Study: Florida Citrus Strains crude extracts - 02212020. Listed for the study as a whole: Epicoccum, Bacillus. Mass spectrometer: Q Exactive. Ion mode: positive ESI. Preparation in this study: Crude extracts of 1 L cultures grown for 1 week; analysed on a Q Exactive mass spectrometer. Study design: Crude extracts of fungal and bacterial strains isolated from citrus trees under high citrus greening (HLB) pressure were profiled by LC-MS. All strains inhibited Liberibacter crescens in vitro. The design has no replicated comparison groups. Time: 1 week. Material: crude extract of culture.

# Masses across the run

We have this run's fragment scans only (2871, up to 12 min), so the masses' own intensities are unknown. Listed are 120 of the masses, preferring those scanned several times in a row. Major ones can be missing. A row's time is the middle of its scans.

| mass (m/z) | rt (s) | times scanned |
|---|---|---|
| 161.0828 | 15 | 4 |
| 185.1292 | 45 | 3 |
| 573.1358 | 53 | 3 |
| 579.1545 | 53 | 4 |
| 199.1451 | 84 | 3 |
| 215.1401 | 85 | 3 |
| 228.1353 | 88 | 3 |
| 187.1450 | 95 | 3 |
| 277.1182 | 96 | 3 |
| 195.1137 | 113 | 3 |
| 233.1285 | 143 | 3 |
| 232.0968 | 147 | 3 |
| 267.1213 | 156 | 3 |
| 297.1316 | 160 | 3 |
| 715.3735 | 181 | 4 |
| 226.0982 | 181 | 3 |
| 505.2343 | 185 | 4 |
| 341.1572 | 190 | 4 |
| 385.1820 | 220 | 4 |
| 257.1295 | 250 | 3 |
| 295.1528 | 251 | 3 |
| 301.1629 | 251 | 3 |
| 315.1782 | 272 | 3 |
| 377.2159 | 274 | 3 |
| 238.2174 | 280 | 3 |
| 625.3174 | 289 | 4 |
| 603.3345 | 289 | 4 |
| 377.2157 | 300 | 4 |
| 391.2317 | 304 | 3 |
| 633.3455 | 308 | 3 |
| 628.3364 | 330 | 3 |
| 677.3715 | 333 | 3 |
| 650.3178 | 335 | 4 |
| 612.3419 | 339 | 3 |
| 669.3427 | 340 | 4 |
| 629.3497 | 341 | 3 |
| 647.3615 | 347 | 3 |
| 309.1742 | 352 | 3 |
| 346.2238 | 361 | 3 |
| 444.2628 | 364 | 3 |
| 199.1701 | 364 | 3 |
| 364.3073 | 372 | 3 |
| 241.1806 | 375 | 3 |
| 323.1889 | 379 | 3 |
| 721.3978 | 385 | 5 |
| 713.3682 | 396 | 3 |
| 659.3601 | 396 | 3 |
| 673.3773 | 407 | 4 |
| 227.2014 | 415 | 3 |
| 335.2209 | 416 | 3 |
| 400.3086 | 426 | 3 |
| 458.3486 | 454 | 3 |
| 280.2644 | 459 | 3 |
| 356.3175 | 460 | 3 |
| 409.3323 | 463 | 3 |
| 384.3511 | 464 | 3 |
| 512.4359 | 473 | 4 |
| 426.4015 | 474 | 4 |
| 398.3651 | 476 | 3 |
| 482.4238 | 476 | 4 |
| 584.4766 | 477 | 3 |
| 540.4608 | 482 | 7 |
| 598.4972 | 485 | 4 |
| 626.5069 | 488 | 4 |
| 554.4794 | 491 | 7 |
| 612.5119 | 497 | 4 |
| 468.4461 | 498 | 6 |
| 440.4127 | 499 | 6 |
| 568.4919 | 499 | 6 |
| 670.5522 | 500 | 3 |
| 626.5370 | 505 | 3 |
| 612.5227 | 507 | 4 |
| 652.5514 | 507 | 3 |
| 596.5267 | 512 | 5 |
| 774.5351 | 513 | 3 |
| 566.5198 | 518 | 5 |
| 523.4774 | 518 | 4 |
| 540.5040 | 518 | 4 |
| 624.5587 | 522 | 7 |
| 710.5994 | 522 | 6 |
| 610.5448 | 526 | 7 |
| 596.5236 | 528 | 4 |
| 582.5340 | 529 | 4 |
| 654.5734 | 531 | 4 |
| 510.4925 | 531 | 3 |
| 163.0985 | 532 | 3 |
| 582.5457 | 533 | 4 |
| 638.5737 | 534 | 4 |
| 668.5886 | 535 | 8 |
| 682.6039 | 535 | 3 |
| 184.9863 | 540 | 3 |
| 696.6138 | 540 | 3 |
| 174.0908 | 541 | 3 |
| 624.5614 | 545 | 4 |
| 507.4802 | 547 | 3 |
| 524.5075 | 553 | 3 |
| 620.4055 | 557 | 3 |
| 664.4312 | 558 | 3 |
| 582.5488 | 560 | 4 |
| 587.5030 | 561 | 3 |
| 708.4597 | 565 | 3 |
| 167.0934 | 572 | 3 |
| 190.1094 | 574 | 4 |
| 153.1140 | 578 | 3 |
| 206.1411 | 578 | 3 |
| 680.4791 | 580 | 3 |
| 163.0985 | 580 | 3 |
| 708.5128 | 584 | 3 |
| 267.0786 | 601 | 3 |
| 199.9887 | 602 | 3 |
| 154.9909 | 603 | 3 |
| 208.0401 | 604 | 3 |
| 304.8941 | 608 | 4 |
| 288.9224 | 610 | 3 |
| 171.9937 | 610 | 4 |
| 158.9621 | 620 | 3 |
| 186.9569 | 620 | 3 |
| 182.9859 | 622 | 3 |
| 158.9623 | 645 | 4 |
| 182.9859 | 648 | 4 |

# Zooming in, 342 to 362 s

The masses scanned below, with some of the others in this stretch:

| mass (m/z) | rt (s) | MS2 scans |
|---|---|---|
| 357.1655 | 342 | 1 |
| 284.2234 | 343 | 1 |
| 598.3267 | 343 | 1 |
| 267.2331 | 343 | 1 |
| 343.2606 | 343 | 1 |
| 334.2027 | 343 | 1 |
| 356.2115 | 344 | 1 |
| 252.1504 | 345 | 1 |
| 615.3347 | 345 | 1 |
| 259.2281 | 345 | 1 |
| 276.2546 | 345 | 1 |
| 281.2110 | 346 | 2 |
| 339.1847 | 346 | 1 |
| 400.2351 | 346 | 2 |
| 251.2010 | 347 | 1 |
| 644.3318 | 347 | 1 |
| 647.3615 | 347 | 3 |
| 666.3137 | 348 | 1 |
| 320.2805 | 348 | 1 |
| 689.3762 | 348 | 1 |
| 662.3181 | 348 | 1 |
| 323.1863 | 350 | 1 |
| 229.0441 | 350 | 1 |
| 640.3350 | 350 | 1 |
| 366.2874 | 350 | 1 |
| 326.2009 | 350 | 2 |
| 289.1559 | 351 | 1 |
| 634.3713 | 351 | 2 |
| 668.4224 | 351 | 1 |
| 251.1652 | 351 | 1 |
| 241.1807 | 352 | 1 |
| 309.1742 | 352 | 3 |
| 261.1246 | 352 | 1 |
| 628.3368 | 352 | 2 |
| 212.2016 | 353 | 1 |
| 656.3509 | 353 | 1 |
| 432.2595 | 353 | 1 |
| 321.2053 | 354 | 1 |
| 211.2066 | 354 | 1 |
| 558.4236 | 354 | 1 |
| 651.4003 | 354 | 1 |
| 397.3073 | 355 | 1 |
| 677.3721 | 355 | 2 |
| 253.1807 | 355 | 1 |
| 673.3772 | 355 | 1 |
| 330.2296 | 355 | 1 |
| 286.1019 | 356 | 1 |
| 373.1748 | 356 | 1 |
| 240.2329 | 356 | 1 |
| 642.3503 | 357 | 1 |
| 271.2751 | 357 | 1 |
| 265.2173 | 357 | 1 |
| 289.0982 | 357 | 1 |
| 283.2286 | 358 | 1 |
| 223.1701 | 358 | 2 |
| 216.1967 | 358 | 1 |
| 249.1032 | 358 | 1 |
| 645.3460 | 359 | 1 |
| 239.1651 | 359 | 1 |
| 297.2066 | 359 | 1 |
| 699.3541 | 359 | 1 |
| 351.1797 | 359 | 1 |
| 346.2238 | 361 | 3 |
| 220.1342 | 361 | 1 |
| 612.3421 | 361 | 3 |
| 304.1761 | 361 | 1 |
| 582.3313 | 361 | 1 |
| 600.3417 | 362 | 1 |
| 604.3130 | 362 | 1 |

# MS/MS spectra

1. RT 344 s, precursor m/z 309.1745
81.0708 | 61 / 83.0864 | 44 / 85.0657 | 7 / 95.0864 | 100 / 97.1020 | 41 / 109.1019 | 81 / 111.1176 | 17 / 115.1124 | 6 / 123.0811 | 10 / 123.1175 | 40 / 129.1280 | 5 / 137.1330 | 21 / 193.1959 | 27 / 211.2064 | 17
Ion formula probably C14H29O5S+. This ion alone may not settle the call.
Assigned peaks: 211.2064 = C14H27O+ loss of H2O4S | 137.1330 = C10H17+ | 129.1280 = C8H17O+ | 123.1175 = C9H15+ | 123.0811 = C8H11O+ | 115.1124 = C7H15O+ | 111.1176 = C8H15+ | 109.1019 = C8H13+ | 97.1020 = C7H13+ | 95.0864 = C7H11+ | 85.0657 = C5H9O+ | 83.0864 = C6H11+ | 81.0708 = C6H9+

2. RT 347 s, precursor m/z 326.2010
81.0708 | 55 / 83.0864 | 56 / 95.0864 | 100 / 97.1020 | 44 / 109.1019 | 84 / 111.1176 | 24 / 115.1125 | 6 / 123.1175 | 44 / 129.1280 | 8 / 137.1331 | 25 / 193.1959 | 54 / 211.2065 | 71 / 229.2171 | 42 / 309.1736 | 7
Likely formula C14H28O5S ([M+NH4]+, ion C14H32NO5S+).
Assigned peaks: 309.1736 = C14H29O5S+ loss of NH3 | 229.2171 = C14H29O2+ loss of H3NO3S | 137.1331 = C10H17+ | 129.1280 = C8H17O+ | 123.1175 = C9H15+ | 115.1125 = C7H15O+ | 111.1176 = C8H15+ | 109.1019 = C8H13+ | 97.1020 = C7H13+ | 95.0864 = C7H11+ | 83.0864 = C6H11+ | 81.0708 = C6H9+
Ranked candidates for C14H28O5S [M+NH4]+: 13-oxotetradecyl hydrogen sulfate, CC(=O)CCCCCCCCCCCCOS(=O)(=O)O, p=39% | something else, p=61%

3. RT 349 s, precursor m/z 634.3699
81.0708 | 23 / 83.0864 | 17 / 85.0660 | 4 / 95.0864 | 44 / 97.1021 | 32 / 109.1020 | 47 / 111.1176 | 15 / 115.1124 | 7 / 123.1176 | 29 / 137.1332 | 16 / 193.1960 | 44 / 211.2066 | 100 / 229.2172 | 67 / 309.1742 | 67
Likely formula C14H28O5S ([2M+NH4]+, ion C28H60NO10S2+). This ion alone may not settle the call.
Assigned peaks: 309.1742 = C14H29O5S+ | 229.2172 = C14H29O2+ | 211.2066 = C14H27O+ | 193.1960 = C14H25+ | 137.1332 = C10H17+ | 123.1176 = C9H15+ | 115.1124 = C7H15O+ | 111.1176 = C8H15+ | 109.1020 = C8H13+ | 97.1021 = C7H13+ | 95.0864 = C7H11+ | 85.0660 = C5H9O+ | 83.0864 = C6H11+ | 81.0708 = C6H9+

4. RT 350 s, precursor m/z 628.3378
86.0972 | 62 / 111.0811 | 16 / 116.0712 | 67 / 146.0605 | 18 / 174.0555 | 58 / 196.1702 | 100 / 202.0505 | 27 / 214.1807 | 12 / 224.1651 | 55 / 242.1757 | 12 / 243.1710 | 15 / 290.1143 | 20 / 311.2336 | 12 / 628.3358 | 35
Likely formula C32H45N5O8 ([M+H]+, ion C32H46N5O8+). Class: Peptidomimetics.
Assigned peaks: 628.3358 = C32H46N5O8+ precursor | 311.2336 = C17H31N2O3+ | 290.1143 = C14H16N3O4+ | 243.1710 = C12H23N2O3+ | 242.1757 = C13H24NO3+ | 224.1651 = C13H22NO2+ | 214.1807 = C12H24NO2+ | 202.0505 = C11H8NO3+ | 196.1702 = C12H22NO+ | 174.0555 = C10H8NO2+ | 146.0605 = C9H8NO+ | 116.0712 = C5H10NO2+ | 111.0811 = C7H11O+ | 86.0972 = C5H12N+

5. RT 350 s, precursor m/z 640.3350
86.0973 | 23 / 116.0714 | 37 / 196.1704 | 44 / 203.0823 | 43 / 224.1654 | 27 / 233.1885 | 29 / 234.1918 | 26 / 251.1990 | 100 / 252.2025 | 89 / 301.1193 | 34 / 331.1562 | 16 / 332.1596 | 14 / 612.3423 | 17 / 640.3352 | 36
Neutral losses: CO to 612.3423. Small ions: 116.0714 C5H10NO2+, 86.0973 C5H12N+. Commonly read as 86.0973 (leucine or isoleucine immonium), though other structures fit.

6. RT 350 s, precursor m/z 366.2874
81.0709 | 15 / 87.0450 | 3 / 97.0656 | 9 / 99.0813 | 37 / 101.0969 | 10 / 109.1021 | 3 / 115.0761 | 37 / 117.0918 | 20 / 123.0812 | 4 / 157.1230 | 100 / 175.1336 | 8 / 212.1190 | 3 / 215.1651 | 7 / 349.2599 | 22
Likely formula C18H36O6 ([M+NH4]+, ion C18H40NO6+).
Assigned peaks: 349.2599 = C18H37O6+ loss of NH3 | 175.1336 = C9H19O3+ | 157.1230 = C9H17O2+ | 117.0918 = C6H13O2+ | 115.0761 = C6H11O2+ | 101.0969 = C6H13O+ | 99.0813 = C6H11O+ | 97.0656 = C6H9O+ | 81.0709 = C6H9+
Ranked candidates for C18H36O6 [M+NH4]+: CC1COC(C)COC(C)COC(C)COC(C)COC(C)CO1, p=7% | 1,5,9,13,17,21-hexaoxacyclotetracosane, C1COCCCOCCCOCCCOCCCOCCCOC1, p=4% | C=CCOCC(C)OCC(C)OCC(C)OCC(C)OCC(C)O, p=4% | something else, p=85%

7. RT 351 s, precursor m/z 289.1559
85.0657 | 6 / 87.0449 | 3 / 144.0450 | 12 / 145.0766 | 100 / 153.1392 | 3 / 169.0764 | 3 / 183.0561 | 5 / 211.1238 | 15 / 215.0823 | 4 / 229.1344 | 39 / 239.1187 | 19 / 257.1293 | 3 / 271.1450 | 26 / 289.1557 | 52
Likely formula C16H20N2O3 ([M+H]+, ion C16H21N2O3+).
Assigned peaks: 289.1557 = C16H21N2O3+ precursor | 271.1450 = C16H19N2O2+ loss of H2O | 239.1187 = C15H15N2O+ | 229.1344 = C14H17N2O+ loss of C2H4O2 | 215.0823 = C12H11N2O2+ loss of C4H10O | 211.1238 = C14H15N2+ loss of C2H6O3 | 145.0766 = C9H9N2+ | 144.0450 = C9H6NO+ | 85.0657 = C5H9O+

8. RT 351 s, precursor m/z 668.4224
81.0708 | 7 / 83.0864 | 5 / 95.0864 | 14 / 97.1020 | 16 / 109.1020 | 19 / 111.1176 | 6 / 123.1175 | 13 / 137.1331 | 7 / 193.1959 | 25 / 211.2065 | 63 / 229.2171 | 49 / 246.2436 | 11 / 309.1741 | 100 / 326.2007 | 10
Tentative formulas, best first: C36H62NO8S+ 0.54; C32H62NO13+ 0.23. The first would be C36H61NO8S as [M+H]+. Under C36H62NO8S+: fragment formulas: 326.2007 C14H32NO5S+, 309.1741 C14H29O5S+, 246.2436 C14H32NO2+, 229.2171 C14H29O2+, 211.2065 C14H27O+, 193.1959 C14H25+, 137.1331 C10H17+, 123.1175 C9H15+, 111.1176 C8H15+, 109.1020 C8H13+, 97.1020 C7H13+, 95.0864 C7H11+, 83.0864 C6H11+, 81.0708 C6H9+.

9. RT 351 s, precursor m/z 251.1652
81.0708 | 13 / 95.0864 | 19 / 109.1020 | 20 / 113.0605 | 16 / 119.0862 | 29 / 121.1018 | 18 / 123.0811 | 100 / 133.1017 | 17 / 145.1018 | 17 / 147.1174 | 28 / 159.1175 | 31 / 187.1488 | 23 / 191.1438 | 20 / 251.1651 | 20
Likely formula C15H22O3 ([M+H]+, ion C15H23O3+).
Assigned peaks: 251.1651 = C15H23O3+ precursor | 191.1438 = C13H19O+ loss of C2H4O2 | 187.1488 = C14H19+ loss of CH2O2 + H2O | 159.1175 = C12H15+ loss of C3H8O3 | 147.1174 = C11H15+ | 145.1018 = C11H13+ | 133.1017 = C10H13+ | 123.0811 = C8H11O+ | 121.1018 = C9H13+ | 119.0862 = C9H11+ | 113.0605 = C6H9O2+ | 109.1020 = C8H13+ | 95.0864 = C7H11+ | 81.0708 = C6H9+

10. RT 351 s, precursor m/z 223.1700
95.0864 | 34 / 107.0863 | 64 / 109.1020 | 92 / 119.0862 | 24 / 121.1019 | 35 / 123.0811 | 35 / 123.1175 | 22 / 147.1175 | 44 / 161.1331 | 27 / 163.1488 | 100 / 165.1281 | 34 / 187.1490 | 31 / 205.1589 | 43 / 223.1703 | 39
Ion formula C14H23O2+; adduct and structure open.
Assigned peaks: 223.1703 = C14H23O2+ precursor | 205.1589 = C14H21O+ loss of H2O | 187.1490 = C14H19+ loss of 2 H2O | 165.1281 = C11H17O+ loss of C3H6O | 163.1488 = C12H19+ loss of C2H4O2 | 161.1331 = C12H17+ loss of C2H6O2 | 147.1175 = C11H15+ loss of C3H8O2 | 123.1175 = C9H15+ | 123.0811 = C8H11O+ | 121.1019 = C9H13+ | 119.0862 = C9H11+ | 109.1020 = C8H13+ | 107.0863 = C8H11+ | 95.0864 = C7H11+

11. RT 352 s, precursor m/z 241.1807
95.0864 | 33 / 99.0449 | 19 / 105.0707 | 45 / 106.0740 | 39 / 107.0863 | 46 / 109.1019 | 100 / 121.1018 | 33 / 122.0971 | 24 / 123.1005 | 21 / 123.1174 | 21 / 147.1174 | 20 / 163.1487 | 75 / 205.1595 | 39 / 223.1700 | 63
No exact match. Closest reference: 7-methylidene-10-oxo-4-propan-2-ylundec-5-enoic acid, C=C(C=CC(CCC(=O)O)C(C)C)CCC(C)=O ([M+H]+ 253.1798), shifted by -12.0000 (-C). Formula C14H24O3, [M+H]+. The formula is firmer than the structure.
Assigned peaks: 223.1700 = C14H23O2+ loss of H2O | 205.1595 = C14H21O+ loss of 2 H2O | 163.1487 = C12H19+ loss of C2H6O3 | 147.1174 = C11H15+ | 123.1174 = C9H15+ | 121.1018 = C9H13+ | 109.1019 = C8H13+ | 107.0863 = C8H11+ | 105.0707 = C8H9+ | 99.0449 = C5H7O2+ | 95.0864 = C7H11+

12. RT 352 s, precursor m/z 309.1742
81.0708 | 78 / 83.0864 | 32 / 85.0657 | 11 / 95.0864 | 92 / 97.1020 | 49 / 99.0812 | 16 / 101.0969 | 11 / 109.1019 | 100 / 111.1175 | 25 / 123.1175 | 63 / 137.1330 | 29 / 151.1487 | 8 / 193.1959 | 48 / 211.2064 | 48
Elutes with scan 2, and the two masses fit one molecule, C14H28O5S, as [M+NH4]+ there and [M+H]+ here. So this ion is probably C14H29O5S+.
Assigned peaks: 211.2064 = C14H27O+ loss of H2O4S | 151.1487 = C11H19+ | 137.1330 = C10H17+ | 123.1175 = C9H15+ | 111.1175 = C8H15+ | 109.1019 = C8H13+ | 101.0969 = C6H13O+ | 99.0812 = C6H11O+ | 97.1020 = C7H13+ | 95.0864 = C7H11+ | 85.0657 = C5H9O+ | 83.0864 = C6H11+ | 81.0708 = C6H9+

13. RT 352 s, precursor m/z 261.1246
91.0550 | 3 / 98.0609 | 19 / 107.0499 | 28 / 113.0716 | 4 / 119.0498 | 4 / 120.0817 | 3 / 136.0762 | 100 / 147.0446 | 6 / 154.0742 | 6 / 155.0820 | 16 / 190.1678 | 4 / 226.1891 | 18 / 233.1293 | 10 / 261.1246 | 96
Formula C14H16N2O3, ion [M+H]+. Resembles cyclo(tyrosyl-prolyl) (O=C1NC(Cc2ccc(O)cc2)C(=O)N2CCCC12) but not peak for peak; possibly an isomer.
Assigned peaks: 261.1246 = C14H17N2O3+ precursor | 233.1293 = C13H17N2O2+ loss of CO | 155.0820 = C7H11N2O2+ | 147.0446 = C9H7O2+ | 136.0762 = C8H10NO+ | 119.0498 = C8H7O+ | 113.0716 = C5H9N2O+ | 107.0499 = C7H7O+ | 98.0609 = C5H8NO+

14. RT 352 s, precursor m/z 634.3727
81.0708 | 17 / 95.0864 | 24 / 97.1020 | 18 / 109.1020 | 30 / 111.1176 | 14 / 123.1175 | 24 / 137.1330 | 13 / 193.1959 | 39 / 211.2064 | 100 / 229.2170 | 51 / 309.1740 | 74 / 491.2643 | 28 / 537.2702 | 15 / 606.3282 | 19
Small ions: 137.1330 C10H17+, 123.1175 C9H15+, 111.1176 C8H15+, 109.1020 C8H13+, 97.1020 C7H13+, 95.0864 C7H11+, 81.0708 C6H9+. Tentative formulas, best first: C33H52N3O9+ 0.17.

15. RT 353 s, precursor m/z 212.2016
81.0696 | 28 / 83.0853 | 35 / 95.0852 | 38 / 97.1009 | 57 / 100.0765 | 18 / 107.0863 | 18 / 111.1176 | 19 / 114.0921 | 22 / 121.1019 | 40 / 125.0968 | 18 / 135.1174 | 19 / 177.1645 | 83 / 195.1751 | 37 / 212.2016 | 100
Ion formula C13H26NO+; adduct and structure open.
Assigned peaks: 212.2016 = C13H26NO+ precursor | 195.1751 = C13H23O+ loss of NH3 | 177.1645 = C13H21+ loss of H2O + NH3 | 135.1174 = C10H15+ | 125.0968 = C8H13O+ loss of C5H13N | 114.0921 = C6H12NO+ loss of C7H14 | 111.1176 = C8H15+ | 107.0863 = C8H11+ | 100.0765 = C5H10NO+ | 97.1009 = C7H13+ | 95.0852 = C7H11+ | 83.0853 = C6H11+ | 81.0696 = C6H9+

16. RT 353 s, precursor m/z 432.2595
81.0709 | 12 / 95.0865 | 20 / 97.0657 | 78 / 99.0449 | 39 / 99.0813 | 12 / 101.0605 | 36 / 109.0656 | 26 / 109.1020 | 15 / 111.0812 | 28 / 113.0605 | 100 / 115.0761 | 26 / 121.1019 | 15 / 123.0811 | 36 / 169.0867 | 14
Likely formula C21H34O8 ([M+NH4]+, ion C21H38NO8+).
Assigned peaks: 169.0867 = C9H13O3+ | 123.0811 = C8H11O+ | 121.1019 = C9H13+ | 115.0761 = C6H11O2+ | 113.0605 = C6H9O2+ | 111.0812 = C7H11O+ | 109.1020 = C8H13+ | 109.0656 = C7H9O+ | 101.0605 = C5H9O2+ | 99.0813 = C6H11O+ | 99.0449 = C5H7O2+ | 97.0657 = C6H9O+ | 95.0865 = C7H11+ | 81.0709 = C6H9+

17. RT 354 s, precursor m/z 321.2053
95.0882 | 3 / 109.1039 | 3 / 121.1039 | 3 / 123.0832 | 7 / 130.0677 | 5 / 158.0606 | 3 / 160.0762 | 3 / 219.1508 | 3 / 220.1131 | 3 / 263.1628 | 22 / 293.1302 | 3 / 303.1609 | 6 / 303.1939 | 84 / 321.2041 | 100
Ion formula probably C17H30NaO4+.
Assigned peaks: 321.2041 = C17H30NaO4+ precursor | 303.1939 = C17H28NaO3+ loss of H2O | 263.1628 = C14H24NaO3+ loss of C3H6O

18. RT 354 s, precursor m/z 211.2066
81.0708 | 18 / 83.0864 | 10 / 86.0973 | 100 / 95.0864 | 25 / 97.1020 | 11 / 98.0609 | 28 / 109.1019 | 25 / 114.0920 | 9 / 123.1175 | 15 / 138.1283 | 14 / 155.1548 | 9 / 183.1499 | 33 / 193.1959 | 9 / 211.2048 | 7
Small ions: 155.1548 C9H19N2+, 138.1283 C9H16N+, 123.1175 C9H15+, 109.1019 C8H13+, 97.1020 C7H13+, 95.0864 C7H11+, 83.0864 C6H11+, 81.0708 C6H9+.

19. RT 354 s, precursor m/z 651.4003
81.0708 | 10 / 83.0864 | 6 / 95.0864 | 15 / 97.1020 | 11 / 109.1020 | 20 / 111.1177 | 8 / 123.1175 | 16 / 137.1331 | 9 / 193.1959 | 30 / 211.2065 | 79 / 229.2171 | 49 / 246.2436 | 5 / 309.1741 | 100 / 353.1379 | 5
Small ions: 137.1331 C10H17+, 123.1175 C9H15+, 111.1177 C8H15+, 109.1020 C8H13+, 97.1020 C7H13+, 95.0864 C7H11+, 83.0864 C6H11+, 81.0708 C6H9+.

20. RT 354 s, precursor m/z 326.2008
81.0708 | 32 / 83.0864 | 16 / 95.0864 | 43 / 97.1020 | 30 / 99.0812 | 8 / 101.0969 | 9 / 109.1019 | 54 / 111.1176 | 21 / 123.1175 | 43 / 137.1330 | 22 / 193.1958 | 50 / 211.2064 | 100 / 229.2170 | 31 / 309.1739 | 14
Likely formula C14H28O5S ([M+NH4]+, ion C14H32NO5S+).
Assigned peaks: 309.1739 = C14H29O5S+ loss of NH3 | 229.2170 = C14H29O2+ loss of H3NO3S | 137.1330 = C10H17+ | 123.1175 = C9H15+ | 111.1176 = C8H15+ | 109.1019 = C8H13+ | 101.0969 = C6H13O+ | 99.0812 = C6H11O+ | 97.1020 = C7H13+ | 95.0864 = C7H11+ | 83.0864 = C6H11+ | 81.0708 = C6H9+
Ranked candidates for C14H28O5S [M+NH4]+: 13-oxotetradecyl hydrogen sulfate, CC(=O)CCCCCCCCCCCCOS(=O)(=O)O, p=39% | something else, p=61%

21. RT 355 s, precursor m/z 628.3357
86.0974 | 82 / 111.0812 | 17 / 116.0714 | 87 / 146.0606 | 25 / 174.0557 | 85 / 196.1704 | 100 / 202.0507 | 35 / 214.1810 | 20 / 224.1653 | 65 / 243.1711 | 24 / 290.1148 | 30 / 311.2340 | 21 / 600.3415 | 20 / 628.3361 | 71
Likely formula C32H45N5O8 ([M+H]+, ion C32H46N5O8+). Class: Peptidomimetics.
Assigned peaks: 628.3361 = C32H46N5O8+ precursor | 600.3415 = C31H46N5O7+ loss of CO | 311.2340 = C17H31N2O3+ | 290.1148 = C14H16N3O4+ | 243.1711 = C12H23N2O3+ | 224.1653 = C13H22NO2+ | 214.1810 = C12H24NO2+ | 202.0507 = C11H8NO3+ | 196.1704 = C12H22NO+ | 174.0557 = C10H8NO2+ | 146.0606 = C9H8NO+ | 116.0714 = C5H10NO2+ | 111.0812 = C7H11O+ | 86.0974 = C5H12N+

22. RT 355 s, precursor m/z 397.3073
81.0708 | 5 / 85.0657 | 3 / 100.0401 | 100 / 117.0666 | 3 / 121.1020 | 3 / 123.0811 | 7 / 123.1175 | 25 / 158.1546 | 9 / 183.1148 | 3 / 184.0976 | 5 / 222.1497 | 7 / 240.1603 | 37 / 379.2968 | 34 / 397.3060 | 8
Likely formula C22H40N2O4 ([M+H]+, ion C22H41N2O4+).
Assigned peaks: 397.3060 = C22H41N2O4+ precursor | 379.2968 = C22H39N2O3+ loss of H2O | 240.1603 = C13H22NO3+ | 222.1497 = C13H20NO2+ | 184.0976 = C9H14NO3+ | 158.1546 = C9H20NO+ | 123.1175 = C9H15+ | 123.0811 = C8H11O+ | 100.0401 = C4H6NO2+ | 81.0708 = C6H9+

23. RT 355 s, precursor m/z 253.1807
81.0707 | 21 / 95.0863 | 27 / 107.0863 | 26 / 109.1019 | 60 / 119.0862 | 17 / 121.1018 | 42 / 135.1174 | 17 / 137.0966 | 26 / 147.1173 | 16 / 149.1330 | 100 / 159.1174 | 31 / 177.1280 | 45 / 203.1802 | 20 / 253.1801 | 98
Likely formula C15H24O3 ([M+H]+, ion C15H25O3+).
Assigned peaks: 253.1801 = C15H25O3+ precursor | 177.1280 = C12H17O+ loss of C3H8O2 | 159.1174 = C12H15+ | 149.1330 = C11H17+ | 147.1173 = C11H15+ | 137.0966 = C9H13O+ | 135.1174 = C10H15+ | 121.1018 = C9H13+ | 119.0862 = C9H11+ | 109.1019 = C8H13+ | 107.0863 = C8H11+ | 95.0863 = C7H11+ | 81.0707 = C6H9+

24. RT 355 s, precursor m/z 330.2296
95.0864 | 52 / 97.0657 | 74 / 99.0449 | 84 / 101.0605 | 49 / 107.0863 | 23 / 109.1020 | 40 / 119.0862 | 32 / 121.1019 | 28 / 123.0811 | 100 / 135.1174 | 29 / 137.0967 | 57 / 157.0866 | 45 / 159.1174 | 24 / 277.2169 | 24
Likely formula C17H28O5 ([M+NH4]+, ion C17H32NO5+).
Assigned peaks: 159.1174 = C12H15+ | 157.0866 = C8H13O3+ | 137.0967 = C9H13O+ | 135.1174 = C10H15+ | 123.0811 = C8H11O+ | 121.1019 = C9H13+ | 119.0862 = C9H11+ | 109.1020 = C8H13+ | 107.0863 = C8H11+ | 101.0605 = C5H9O2+ | 99.0449 = C5H7O2+ | 97.0657 = C6H9O+ | 95.0864 = C7H11+

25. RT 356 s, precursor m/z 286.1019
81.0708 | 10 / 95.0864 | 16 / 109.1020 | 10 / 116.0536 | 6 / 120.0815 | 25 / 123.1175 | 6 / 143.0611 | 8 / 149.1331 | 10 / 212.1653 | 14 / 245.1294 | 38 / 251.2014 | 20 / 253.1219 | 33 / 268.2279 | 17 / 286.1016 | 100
Small ions: 143.0611 C9H7N2+, 120.0815 C8H10N+, 95.0864 C7H11+, 81.0708 C6H9+. Commonly read as 120.0815 (phenylalanine immonium), though other structures fit.

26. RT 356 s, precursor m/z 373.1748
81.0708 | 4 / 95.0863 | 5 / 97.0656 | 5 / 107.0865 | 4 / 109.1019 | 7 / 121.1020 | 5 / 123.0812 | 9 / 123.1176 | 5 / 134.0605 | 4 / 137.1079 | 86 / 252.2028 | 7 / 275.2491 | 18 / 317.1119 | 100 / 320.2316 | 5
Neutral losses: C4H8 to 317.1119. Small ions: 137.1079 C8H13N2+, 123.0812 C8H11O+, 121.1020 C9H13+, 109.1019 C8H13+, 97.0656 C6H9O+, 95.0863 C7H11+.

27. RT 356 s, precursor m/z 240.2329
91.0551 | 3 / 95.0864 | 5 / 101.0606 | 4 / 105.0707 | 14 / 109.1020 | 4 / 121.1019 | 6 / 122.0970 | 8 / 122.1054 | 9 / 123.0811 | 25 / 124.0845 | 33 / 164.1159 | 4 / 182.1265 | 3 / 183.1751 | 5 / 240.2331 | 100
Ion formula probably C15H30NO+.
Assigned peaks: 240.2331 = C15H30NO+ precursor | 183.1751 = C12H23O+ loss of C3H7N | 123.0811 = C8H11O+ | 122.0970 = C8H12N+ | 121.1019 = C9H13+ | 109.1020 = C8H13+ | 105.0707 = C8H9+ | 95.0864 = C7H11+ | 91.0551 = C7H7+

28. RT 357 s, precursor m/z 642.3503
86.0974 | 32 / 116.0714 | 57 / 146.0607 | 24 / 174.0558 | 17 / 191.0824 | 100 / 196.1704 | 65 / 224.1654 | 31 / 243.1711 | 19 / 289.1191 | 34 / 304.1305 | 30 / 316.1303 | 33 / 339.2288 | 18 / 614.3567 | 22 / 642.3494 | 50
Neutral losses: CO to 614.3567. Small ions: 116.0714 C5H10NO2+, 86.0974 C5H12N+. Commonly read as 86.0974 (leucine or isoleucine immonium), though other structures fit.

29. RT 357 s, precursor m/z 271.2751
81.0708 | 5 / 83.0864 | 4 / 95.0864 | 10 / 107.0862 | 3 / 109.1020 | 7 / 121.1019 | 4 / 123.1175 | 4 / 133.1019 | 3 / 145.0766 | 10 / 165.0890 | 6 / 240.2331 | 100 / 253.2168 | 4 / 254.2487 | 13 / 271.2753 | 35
Likely formula C16H34N2O ([M+H]+, ion C16H35N2O+).
Assigned peaks: 271.2753 = C16H35N2O+ precursor | 254.2487 = C16H32NO+ loss of NH3 | 240.2331 = C15H30NO+ loss of CH5N | 109.1020 = C8H13+ | 95.0864 = C7H11+ | 81.0708 = C6H9+

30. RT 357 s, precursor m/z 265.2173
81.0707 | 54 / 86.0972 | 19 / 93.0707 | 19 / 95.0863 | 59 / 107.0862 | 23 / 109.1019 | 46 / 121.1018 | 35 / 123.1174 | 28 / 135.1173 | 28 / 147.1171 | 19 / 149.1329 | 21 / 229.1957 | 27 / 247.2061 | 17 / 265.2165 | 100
Neutral losses: H2O to 247.2061, 2 H2O to 229.1957. Small ions: 149.1329 C11H17+, 147.1171 C11H15+, 135.1173 C10H15+, 123.1174 C9H15+, 121.1018 C9H13+, 109.1019 C8H13+, 107.0862 C8H11+, 95.0863 C7H11+, 93.0707 C7H9+, 86.0972 C5H12N+, 81.0707 C6H9+. Commonly read as 86.0972 (leucine or isoleucine immonium), though other structures fit.

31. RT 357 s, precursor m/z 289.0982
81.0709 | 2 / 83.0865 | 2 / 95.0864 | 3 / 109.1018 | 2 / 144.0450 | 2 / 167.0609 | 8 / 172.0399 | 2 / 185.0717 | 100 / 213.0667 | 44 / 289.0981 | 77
[M+H]+ of C18H12N2O2; best candidate, uncertain: Eudistomin y1, O=C(c1ccc(O)cc1)c1nccc2c1[nH]c1ccccc12.
Assigned peaks: 289.0981 = C18H13N2O2+ precursor | 213.0667 = C12H9N2O2+ loss of C6H4 | 185.0717 = C11H9N2O+ | 167.0609 = C11H7N2+
Ranked candidates for C18H12N2O2 [M+H]+: Eudistomin y1, O=C(c1ccc(O)cc1)c1nccc2c1[nH]c1ccccc12, p=52% | something else, p=48%

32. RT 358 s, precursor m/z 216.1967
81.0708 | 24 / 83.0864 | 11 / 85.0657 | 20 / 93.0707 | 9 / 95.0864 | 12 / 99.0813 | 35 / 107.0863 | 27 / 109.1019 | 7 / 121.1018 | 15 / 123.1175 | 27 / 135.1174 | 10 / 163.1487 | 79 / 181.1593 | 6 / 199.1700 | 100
Ion formula C12H26NO2+; adduct and structure open.
Assigned peaks: 199.1700 = C12H23O2+ loss of NH3 | 181.1593 = C12H21O+ loss of H2O + NH3 | 163.1487 = C12H19+ loss of 2 H2O + NH3 | 135.1174 = C10H15+ | 123.1175 = C9H15+ | 121.1018 = C9H13+ | 109.1019 = C8H13+ | 107.0863 = C8H11+ | 99.0813 = C6H11O+ | 95.0864 = C7H11+ | 93.0707 = C7H9+ | 85.0657 = C5H9O+ | 83.0864 = C6H11+ | 81.0708 = C6H9+

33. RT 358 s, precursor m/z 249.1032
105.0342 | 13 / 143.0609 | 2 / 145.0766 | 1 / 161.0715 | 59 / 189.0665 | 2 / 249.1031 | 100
Likely formula C16H12N2O ([M+H]+, ion C16H13N2O+).
Assigned peaks: 249.1031 = C16H13N2O+ precursor | 161.0715 = C9H9N2O+ loss of C7H4 | 105.0342 = C7H5O+
Ranked candidates for C16H12N2O [M+H]+: (4-methylquinazolin-2-yl)-phenylmethanone, Cc1nc(C(=O)c2ccccc2)nc2ccccc12, p=33% | (4-aminoquinolin-2-yl)-phenylmethanone, Nc1cc(C(=O)c2ccccc2)nc2ccccc12, p=9% | something else, p=58%

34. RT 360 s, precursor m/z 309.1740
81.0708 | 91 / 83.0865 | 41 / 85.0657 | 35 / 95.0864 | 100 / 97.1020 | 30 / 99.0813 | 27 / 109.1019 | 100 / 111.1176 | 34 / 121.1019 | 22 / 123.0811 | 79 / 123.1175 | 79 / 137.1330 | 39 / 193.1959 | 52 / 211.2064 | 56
This mass peaks at the same time as that of scan 2, and the two masses fit one molecule, C14H28O5S, as [M+NH4]+ there and [M+H]+ here. Going by this scan only: Tentative formulas, best first: C14H29O5S+ 0.84; C17H26ClN2O+ 0.16. The first would be C14H28O5S as [M+H]+. Under C14H29O5S+: fragment formulas: 211.2064 C14H27O+, 137.1330 C10H17+, 123.1175 C9H15+, 123.0811 C8H11O+, 121.1019 C9H13+, 111.1176 C8H15+, 109.1019 C8H13+, 99.0813 C6H11O+, 97.1020 C7H13+, 95.0864 C7H11+, 85.0657 C5H9O+, 83.0865 C6H11+, 81.0708 C6H9+.

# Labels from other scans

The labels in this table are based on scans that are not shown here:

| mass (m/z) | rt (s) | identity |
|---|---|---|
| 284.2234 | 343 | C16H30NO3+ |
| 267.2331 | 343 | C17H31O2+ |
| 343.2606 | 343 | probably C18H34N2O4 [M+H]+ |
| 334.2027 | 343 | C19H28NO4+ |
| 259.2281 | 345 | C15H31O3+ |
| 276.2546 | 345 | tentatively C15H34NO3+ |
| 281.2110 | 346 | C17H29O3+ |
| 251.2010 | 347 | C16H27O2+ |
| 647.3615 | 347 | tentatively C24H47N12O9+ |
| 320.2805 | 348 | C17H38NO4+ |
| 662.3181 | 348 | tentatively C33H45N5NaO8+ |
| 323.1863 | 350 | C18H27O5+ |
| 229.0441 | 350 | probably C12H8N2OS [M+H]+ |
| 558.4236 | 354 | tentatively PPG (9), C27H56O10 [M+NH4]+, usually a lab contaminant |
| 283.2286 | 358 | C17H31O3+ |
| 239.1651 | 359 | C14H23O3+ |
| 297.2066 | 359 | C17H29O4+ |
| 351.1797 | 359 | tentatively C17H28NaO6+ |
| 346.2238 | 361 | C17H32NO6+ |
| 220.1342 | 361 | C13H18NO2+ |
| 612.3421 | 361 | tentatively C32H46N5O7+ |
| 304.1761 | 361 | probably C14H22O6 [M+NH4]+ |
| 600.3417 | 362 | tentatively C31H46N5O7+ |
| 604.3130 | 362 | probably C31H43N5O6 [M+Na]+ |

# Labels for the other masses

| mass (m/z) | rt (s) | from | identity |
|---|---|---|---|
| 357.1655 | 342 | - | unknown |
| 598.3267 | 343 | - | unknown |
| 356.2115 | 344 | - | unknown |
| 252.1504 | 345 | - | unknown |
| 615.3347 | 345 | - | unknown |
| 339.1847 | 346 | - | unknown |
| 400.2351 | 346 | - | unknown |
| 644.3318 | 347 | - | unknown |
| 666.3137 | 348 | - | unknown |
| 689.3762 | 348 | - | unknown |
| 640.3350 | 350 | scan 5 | unknown |
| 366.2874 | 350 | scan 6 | probably C18H36O6 [M+NH4]+ |
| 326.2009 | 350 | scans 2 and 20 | probably C14H28O5S [M+NH4]+ |
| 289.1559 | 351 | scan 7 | probably C16H20N2O3 [M+H]+ |
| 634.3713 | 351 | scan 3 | probably C14H28O5S [2M+NH4]+ |
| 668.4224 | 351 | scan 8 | unknown |
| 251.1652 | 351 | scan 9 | probably C15H22O3 [M+H]+ |
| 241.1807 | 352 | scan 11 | probably C14H24O3 [M+H]+ |
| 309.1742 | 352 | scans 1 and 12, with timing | probably [M+H]+ of the molecule that gives 326.2009 (C14H28O5S) |
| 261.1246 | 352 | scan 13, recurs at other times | tentatively cyclo(tyrosyl-prolyl) or an isomer, C14H16N2O3 [M+H]+ (perhaps background, or a peak's tail) |
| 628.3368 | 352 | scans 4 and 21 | probably C32H45N5O8 [M+H]+ |
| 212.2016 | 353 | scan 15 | C13H26NO+ |
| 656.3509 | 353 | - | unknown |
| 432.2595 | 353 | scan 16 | probably C21H34O8 [M+NH4]+ |
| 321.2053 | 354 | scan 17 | tentatively C17H30NaO4+ |
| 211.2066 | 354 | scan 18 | unknown |
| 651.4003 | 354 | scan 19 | unknown |
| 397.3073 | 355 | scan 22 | probably C22H40N2O4 [M+H]+ |
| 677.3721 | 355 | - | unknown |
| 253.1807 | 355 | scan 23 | probably C15H24O3 [M+H]+ |
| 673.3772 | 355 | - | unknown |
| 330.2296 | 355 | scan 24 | probably C17H28O5 [M+NH4]+ |
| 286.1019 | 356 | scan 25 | unknown |
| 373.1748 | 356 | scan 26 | unknown |
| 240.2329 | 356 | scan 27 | tentatively C15H30NO+ |
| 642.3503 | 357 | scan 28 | unknown |
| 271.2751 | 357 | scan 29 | probably C16H34N2O [M+H]+ |
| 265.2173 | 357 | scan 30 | unknown |
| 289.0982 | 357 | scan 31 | tentatively Eudistomin y1, C18H12N2O2 [M+H]+ |
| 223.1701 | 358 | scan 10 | C14H23O2+ |
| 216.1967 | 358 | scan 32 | C12H26NO2+ |
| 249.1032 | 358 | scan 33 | probably C16H12N2O [M+H]+ |
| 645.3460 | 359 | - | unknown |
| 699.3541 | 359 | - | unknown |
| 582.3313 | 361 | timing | probably [M+H]+ of the molecule that gives 604.3130 (C31H43N5O6) |

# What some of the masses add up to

- At 350 s, 2 masses probably come from one molecule, C14H28O5S: 326.2009 [M+NH4]+ and 309.1742 [M+H]+.
- At 362 s, 2 masses probably come from one molecule, C31H43N5O6: 604.3130 [M+Na]+ and 582.3313 [M+H]+.